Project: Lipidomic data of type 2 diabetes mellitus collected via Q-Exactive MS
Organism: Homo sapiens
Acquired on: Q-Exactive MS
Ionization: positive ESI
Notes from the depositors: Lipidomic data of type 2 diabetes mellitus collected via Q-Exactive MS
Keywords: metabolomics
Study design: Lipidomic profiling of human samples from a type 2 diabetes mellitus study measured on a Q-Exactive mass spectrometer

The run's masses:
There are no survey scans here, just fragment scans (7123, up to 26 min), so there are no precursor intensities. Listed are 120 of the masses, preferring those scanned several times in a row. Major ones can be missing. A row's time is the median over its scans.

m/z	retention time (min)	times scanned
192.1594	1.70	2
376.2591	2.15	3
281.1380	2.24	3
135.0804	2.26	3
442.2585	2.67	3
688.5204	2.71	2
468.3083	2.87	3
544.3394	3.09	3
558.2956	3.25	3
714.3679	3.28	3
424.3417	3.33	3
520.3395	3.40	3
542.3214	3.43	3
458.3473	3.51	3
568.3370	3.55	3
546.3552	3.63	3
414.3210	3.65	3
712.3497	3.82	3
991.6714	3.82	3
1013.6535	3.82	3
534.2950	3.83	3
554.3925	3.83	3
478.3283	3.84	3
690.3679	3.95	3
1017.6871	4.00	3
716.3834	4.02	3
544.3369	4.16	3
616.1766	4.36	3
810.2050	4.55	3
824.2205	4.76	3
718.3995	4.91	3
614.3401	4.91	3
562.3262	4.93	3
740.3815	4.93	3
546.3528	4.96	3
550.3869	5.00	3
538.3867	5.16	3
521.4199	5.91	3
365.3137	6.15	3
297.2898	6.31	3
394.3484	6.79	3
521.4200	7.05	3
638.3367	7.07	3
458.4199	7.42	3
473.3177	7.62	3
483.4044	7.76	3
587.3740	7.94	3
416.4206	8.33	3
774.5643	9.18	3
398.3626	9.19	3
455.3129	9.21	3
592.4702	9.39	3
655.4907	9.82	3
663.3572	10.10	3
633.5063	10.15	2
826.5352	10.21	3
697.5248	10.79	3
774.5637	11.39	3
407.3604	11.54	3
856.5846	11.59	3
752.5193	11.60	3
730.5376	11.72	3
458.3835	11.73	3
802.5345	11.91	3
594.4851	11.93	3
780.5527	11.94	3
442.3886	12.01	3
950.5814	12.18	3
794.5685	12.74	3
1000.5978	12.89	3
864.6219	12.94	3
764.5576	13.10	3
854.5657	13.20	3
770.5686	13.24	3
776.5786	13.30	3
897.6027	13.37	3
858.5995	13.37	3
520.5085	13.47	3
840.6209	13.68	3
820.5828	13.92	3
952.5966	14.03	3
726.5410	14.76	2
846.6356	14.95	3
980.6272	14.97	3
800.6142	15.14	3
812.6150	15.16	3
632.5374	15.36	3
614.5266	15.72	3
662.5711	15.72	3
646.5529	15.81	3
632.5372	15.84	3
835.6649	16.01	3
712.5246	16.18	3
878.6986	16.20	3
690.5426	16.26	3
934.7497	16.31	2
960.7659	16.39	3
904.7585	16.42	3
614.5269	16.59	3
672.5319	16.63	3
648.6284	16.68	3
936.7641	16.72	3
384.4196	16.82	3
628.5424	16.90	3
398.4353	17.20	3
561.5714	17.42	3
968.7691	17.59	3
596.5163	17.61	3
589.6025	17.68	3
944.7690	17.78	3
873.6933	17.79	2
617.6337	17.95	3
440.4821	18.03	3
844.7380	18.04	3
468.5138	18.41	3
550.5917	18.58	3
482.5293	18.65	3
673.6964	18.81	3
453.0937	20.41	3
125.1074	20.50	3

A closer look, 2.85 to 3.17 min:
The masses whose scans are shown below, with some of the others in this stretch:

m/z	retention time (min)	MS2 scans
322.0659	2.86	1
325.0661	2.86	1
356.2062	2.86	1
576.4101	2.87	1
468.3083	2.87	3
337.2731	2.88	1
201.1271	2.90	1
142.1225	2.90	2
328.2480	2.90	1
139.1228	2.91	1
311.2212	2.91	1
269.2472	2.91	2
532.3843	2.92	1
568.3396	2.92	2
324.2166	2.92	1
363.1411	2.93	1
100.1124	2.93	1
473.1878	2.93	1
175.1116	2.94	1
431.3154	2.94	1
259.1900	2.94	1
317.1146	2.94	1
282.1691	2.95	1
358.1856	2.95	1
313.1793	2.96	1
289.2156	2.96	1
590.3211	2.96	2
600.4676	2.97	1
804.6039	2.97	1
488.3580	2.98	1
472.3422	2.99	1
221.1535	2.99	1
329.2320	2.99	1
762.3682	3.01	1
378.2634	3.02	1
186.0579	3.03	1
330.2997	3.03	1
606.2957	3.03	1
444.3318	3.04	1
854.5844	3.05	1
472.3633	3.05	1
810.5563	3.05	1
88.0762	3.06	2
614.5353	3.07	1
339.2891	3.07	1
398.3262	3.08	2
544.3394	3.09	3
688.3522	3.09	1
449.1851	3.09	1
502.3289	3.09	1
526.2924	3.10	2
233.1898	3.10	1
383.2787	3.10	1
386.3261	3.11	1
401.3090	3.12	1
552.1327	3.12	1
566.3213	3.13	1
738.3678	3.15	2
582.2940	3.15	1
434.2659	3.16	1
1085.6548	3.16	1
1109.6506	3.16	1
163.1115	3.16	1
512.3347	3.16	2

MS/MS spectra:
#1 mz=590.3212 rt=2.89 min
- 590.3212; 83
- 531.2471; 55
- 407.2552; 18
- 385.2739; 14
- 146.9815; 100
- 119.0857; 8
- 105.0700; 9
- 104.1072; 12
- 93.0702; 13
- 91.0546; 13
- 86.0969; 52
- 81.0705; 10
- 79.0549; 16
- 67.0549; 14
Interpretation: Tentatively the lipid LPC 22:6 (C30H50NO7P, [M+Na]+).

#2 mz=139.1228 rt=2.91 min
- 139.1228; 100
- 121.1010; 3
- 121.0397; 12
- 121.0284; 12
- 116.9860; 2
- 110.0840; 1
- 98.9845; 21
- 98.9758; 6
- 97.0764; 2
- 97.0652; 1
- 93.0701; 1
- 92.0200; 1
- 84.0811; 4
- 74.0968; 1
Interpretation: Neutral losses: C3H6 to 97.0764. Ion formula probably C8H15N2+. This spectrum alone may not be enough to confirm it.

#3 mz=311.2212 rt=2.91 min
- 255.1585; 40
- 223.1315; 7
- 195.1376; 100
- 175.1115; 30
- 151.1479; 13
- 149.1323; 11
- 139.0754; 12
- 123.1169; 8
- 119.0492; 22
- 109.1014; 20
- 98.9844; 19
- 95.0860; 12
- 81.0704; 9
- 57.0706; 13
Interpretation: Neutral losses: C4H8 to 255.1585. Peaks explained: 195.1376 C12H19O2+, 151.1479 C11H19+, 139.0754 C8H11O2+, 119.0492 C8H7O+, 109.1014 C8H13+, 57.0706 C4H9+. Ion formula probably C18H31O4+.

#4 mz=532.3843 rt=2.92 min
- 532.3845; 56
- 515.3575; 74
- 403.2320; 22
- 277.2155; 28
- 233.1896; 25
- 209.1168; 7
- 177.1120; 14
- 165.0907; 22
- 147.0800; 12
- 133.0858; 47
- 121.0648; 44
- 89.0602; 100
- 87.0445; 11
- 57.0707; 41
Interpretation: [M+NH4]+ of C28H50O8, probably CC(C)(C)CC(C)(C)c1ccc(OCCOCCOCCOCCOCCOCCOCCO)cc1.
Candidates for C28H50O8 [M+NH4]+, with the chance of each: CC(C)(C)CC(C)(C)c1ccc(OCCOCCOCCOCCOCCOCCOCCO)cc1, p=0.75; none of these, p=0.25

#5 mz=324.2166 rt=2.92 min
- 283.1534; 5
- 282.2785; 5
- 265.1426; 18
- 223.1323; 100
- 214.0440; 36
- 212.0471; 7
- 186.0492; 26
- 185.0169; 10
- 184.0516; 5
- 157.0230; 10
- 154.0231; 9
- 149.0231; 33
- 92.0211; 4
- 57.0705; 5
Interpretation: Ion C18H30NO4+, likely [M+NH4]+ of C18H26O4; structure open.

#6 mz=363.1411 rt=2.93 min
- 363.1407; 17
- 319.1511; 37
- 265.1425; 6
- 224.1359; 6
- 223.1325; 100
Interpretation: Ion C17H24NaO7+, likely [M+Na]+ of C17H24O7; structure open.

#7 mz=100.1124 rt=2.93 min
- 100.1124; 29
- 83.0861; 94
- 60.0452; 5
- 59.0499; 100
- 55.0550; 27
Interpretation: Neutral losses: NH3 to 83.0861, C2H7N to 55.0550. Fragment formulas: 83.0861 C6H11+, 55.0550 C4H7+. The ion is C6H14N+.

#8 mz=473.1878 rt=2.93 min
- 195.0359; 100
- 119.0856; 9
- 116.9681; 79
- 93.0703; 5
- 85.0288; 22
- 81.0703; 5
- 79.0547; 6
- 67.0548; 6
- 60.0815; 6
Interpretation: Fragments with one fitting formula: 119.0856 C9H11+, 85.0288 C4H5O2+, 79.0547 C6H7+, 67.0548 C5H7+, 60.0815 C3H10N+.

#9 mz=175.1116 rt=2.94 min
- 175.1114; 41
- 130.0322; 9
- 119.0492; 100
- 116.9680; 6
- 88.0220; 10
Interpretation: Neutral losses: C4H8 to 119.0492. Ion formula probably C12H15O+. May be an in-source fragment.

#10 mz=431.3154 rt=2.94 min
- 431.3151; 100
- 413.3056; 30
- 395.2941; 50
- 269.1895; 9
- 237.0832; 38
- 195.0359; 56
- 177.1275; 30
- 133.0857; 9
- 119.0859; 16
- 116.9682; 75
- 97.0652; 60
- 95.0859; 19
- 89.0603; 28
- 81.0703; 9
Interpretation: Neutral losses: H2O to 413.3056. The ion is C27H43O4+.

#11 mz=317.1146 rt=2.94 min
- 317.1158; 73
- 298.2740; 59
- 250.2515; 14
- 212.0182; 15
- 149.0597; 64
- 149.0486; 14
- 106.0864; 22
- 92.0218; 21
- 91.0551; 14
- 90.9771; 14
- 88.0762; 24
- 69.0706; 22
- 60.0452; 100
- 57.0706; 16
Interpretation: Fragments with one fitting formula: 106.0864 C4H12NO2+, 88.0762 C4H10NO+, 69.0706 C5H9+.

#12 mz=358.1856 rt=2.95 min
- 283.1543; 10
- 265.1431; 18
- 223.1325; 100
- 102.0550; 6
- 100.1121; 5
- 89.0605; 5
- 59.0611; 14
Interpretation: Elutes with scan 6, and the two masses fit one molecule, C17H24O7, as [M+Na]+ there and [M+NH4]+ here. That would make the ion C17H28NO7+.

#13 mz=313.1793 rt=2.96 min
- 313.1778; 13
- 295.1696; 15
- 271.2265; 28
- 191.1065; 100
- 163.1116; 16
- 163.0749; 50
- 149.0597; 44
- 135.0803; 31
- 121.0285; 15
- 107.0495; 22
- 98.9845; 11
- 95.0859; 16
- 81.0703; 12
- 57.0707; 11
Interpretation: Neutral losses: H2O to 295.1696. Assigned product ions: 191.1065 C12H15O2+, 163.0749 C10H11O2+, 149.0597 C9H9O2+. Ion C20H25O3+, likely [M+H]+ of C20H24O3; structure open.
Candidates for C20H24O3 [M+H]+, with the chance of each: 2-[[4-[2-(4-ethoxyphenyl)propan-2-yl]phenoxy]methyl]oxirane, CCOc1ccc(C(C)(C)c2ccc(OCC3CO3)cc2)cc1, p=0.22; COc1ccc(C(C)(C)c2ccc(OC(C)=O)c(C)c2)cc1C, p=0.06; CCOc1ccc(C(C(=O)CC)c2ccc(OCC)cc2)cc1 (in silico), p=0.04; none of these, p=0.68

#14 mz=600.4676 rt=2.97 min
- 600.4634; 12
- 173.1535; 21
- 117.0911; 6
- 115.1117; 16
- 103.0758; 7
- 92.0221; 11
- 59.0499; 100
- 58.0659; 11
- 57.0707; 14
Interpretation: Peaks explained: 173.1535 C10H21O2+, 115.1117 C7H15O+, 59.0499 C3H7O+, 57.0707 C4H9+. Ion C30H66NO10+, likely [M+NH4]+ of C30H62O10; structure open.

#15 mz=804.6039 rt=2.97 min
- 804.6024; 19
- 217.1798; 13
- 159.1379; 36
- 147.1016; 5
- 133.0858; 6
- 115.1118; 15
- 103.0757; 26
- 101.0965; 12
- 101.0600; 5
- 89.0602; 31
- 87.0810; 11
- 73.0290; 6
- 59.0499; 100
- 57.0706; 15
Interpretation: Ion formula probably C40H86NO14+.

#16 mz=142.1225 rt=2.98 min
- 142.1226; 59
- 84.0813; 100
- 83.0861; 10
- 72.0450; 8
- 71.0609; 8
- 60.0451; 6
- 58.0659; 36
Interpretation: Ion C8H16NO+, likely [M+H]+ of C8H15NO; structure open.

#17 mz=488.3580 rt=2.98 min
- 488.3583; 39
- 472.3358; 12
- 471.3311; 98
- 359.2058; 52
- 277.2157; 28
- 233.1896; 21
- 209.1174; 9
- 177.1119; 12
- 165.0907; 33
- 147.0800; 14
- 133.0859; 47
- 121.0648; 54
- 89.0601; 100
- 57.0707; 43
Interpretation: [M+NH4]+ of C26H46O7, probably CC(C)(C)CC(C)(C)c1ccc(OCCOCCOCCOCCOCCOCCO)cc1. Class: Benzene and substituted derivatives.
Candidates for C26H46O7 [M+NH4]+, with the chance of each: CC(C)(C)CC(C)(C)c1ccc(OCCOCCOCCOCCOCCOCCO)cc1, p=0.78; none of these, p=0.22

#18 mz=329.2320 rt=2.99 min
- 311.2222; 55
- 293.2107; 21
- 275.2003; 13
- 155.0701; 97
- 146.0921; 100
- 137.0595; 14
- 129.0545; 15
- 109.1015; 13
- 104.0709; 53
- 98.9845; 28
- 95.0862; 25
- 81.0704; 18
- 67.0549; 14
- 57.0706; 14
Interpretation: Neutral losses: H2O to 311.2222, 2 H2O to 293.2107, 3 H2O to 275.2003. The ion is C18H33O5+.

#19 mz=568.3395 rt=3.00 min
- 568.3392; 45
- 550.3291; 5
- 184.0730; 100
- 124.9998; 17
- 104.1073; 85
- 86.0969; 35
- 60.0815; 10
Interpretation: Appears at about the same time as scan 1, and together they fit one molecule, C30H50NO7P, as [M+Na]+ there and [M+H]+ here. [M+H]+ of LPC 22:6, C30H50NO7P (rule-based lipid annotation).

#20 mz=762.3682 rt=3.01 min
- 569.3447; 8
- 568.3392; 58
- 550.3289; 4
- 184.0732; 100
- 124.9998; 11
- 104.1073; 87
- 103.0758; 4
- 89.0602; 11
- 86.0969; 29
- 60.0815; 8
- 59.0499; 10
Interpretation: Fragments with one fitting formula: 104.1073 C5H14NO+, 89.0602 C4H9O2+, 86.0969 C5H12N+.

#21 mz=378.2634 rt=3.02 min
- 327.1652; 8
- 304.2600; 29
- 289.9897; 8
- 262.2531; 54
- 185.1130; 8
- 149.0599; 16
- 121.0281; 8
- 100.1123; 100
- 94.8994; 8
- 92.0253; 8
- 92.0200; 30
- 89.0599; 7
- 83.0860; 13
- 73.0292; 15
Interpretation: Ion formula probably C22H36NO4+.

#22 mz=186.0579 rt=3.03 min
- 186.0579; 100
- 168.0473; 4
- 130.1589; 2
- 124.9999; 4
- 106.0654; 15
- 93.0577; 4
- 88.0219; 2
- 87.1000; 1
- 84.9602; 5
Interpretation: Neutral losses: H2O to 168.0473. Ion formula probably C8H12NO2S+. This spectrum alone may not be enough to confirm it.

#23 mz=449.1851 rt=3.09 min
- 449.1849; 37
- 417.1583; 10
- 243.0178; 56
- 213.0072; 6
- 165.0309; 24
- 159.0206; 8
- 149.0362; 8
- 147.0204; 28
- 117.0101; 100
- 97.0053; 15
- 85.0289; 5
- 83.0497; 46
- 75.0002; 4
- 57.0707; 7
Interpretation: Fragments: 147.0204 C5H8O3P+, 83.0497 C5H7O+. Ion formula probably C20H35O7P2+.

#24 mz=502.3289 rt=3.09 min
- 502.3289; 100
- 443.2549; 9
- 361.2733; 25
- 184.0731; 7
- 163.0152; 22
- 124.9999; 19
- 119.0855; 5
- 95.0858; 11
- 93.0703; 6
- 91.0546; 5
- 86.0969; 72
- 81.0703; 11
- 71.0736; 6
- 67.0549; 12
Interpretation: Fragment formulas: 163.0152 C5H8O4P+, 124.9999 C2H6O4P+, 86.0969 C5H12N+. Ion C26H49NO6P+, likely [M+H]+ of C26H48NO6P; structure open.

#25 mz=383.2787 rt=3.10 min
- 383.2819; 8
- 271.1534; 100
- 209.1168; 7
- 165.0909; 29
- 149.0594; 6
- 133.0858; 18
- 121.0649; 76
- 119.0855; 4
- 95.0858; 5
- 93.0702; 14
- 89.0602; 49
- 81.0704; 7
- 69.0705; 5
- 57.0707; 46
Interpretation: The ion is C22H39O5+.

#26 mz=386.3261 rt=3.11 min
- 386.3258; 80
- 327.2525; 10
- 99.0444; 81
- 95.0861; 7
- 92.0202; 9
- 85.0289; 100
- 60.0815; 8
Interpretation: [M+H]+ of CAR 15:0, C22H43NO4 (rule-based lipid annotation).

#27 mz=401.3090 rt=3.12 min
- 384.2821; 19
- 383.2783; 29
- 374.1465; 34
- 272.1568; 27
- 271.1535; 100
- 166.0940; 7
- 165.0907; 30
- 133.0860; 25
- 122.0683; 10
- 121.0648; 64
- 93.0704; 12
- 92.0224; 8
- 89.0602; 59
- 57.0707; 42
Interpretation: Ion formula probably C22H42NO5+. What was isolated is the M+1 isotope of that ion.

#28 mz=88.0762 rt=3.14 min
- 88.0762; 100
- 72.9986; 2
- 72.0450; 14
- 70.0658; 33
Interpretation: Neutral losses: H2O to 70.0658. Assigned ions: 72.0450 C3H6NO+, 70.0658 C4H8N+. Ion C4H10NO+, likely [M+H]+ of C4H9NO; structure open.

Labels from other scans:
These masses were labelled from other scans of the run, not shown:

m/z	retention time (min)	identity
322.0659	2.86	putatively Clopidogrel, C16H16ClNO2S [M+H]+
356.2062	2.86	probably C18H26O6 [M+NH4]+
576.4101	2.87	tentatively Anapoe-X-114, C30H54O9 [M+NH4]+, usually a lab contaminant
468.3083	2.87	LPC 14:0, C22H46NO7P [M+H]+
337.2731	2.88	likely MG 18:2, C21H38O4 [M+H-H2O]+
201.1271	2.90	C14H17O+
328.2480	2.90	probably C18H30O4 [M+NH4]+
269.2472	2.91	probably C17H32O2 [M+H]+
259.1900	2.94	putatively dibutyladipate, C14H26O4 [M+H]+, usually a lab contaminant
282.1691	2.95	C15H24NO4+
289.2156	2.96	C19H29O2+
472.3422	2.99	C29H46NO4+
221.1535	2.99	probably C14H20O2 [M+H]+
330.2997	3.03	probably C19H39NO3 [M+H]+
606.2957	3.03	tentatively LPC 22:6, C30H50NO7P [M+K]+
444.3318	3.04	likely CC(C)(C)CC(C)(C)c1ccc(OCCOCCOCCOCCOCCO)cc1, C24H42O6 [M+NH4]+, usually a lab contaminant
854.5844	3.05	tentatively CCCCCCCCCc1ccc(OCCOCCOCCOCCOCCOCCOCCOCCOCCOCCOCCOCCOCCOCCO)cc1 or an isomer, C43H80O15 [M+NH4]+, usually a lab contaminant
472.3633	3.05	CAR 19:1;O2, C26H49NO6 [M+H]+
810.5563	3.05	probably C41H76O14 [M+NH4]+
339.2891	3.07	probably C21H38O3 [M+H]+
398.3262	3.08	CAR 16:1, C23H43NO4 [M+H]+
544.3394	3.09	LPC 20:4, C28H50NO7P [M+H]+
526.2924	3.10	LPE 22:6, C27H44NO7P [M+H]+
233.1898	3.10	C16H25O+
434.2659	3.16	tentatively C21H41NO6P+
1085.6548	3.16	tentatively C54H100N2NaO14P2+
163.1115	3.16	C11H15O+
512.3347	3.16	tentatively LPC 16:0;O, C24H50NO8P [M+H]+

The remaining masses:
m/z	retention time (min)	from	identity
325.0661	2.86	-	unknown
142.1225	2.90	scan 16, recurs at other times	probably C8H15NO [M+H]+ (perhaps background, or a peak's tail)
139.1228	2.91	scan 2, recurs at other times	tentatively C8H15N2+ (perhaps background, or a peak's tail)
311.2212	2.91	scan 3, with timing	probably [M+H]+ of the molecule that gives 328.2480 (C18H30O4)
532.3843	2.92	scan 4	likely CC(C)(C)CC(C)(C)c1ccc(OCCOCCOCCOCCOCCOCCOCCO)cc1, C28H50O8 [M+NH4]+, usually a lab contaminant
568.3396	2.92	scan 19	LPC 22:6, C30H50NO7P [M+H]+
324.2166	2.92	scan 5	probably C18H26O4 [M+NH4]+
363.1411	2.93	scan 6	probably C17H24O7 [M+Na]+
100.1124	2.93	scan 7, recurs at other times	C6H14N+ (perhaps background, or a peak's tail)
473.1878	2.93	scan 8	unknown
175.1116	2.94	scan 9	tentatively C12H15O+
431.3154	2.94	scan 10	C27H43O4+
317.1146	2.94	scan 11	unknown
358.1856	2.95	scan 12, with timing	probably [M+NH4]+ of the molecule that gives 363.1411 (C17H24O7)
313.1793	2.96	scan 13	probably C20H24O3 [M+H]+
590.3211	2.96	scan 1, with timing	probably [M+Na]+ of the molecule that gives 568.3396 (LPC 22:6)
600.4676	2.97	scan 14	probably C30H62O10 [M+NH4]+
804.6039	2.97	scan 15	tentatively C40H86NO14+
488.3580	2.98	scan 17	likely CC(C)(C)CC(C)(C)c1ccc(OCCOCCOCCOCCOCCOCCO)cc1, C26H46O7 [M+NH4]+, usually a lab contaminant
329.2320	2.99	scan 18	C18H33O5+
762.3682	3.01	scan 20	unknown
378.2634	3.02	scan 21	tentatively C22H36NO4+
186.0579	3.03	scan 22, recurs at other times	tentatively C8H12NO2S+ (perhaps background, or a peak's tail)
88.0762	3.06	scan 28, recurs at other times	probably C4H9NO [M+H]+ (perhaps background, or a peak's tail)
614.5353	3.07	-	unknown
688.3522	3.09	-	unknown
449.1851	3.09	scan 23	tentatively C20H35O7P2+
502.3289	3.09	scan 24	probably C26H48NO6P [M+H]+
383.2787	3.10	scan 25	C22H39O5+
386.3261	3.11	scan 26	CAR 15:0, C22H43NO4 [M+H]+
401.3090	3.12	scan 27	perhaps an isotope peak of C22H42NO5+
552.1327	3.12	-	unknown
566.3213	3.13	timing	probably [M+Na]+ of the molecule that gives 544.3394 (LPC 20:4)
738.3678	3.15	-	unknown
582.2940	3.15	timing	probably [M+K]+ of the molecule that gives 544.3394 (LPC 20:4)
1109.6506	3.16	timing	probably [2M+Na]+ of the molecule that gives 544.3394 (LPC 20:4)

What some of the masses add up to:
- At 2.90 min, 2 masses probably come from one molecule, C18H30O4: 328.2480 [M+NH4]+ and 311.2212 [M+H]+.
- At 2.92 min, 2 masses probably come from one molecule, LPC 22:6 (C30H50NO7P): 568.3396 [M+H]+ and 590.3211 [M+Na]+.
- At 2.93 min, 2 masses probably come from one molecule, C17H24O7: 363.1411 [M+Na]+ and 358.1856 [M+NH4]+.
- At 3.09 min, 4 masses probably come from one molecule, LPC 20:4 (C28H50NO7P): 544.3394 [M+H]+, 566.3213 [M+Na]+, 582.2940 [M+K]+ and 1109.6506 [2M+Na]+.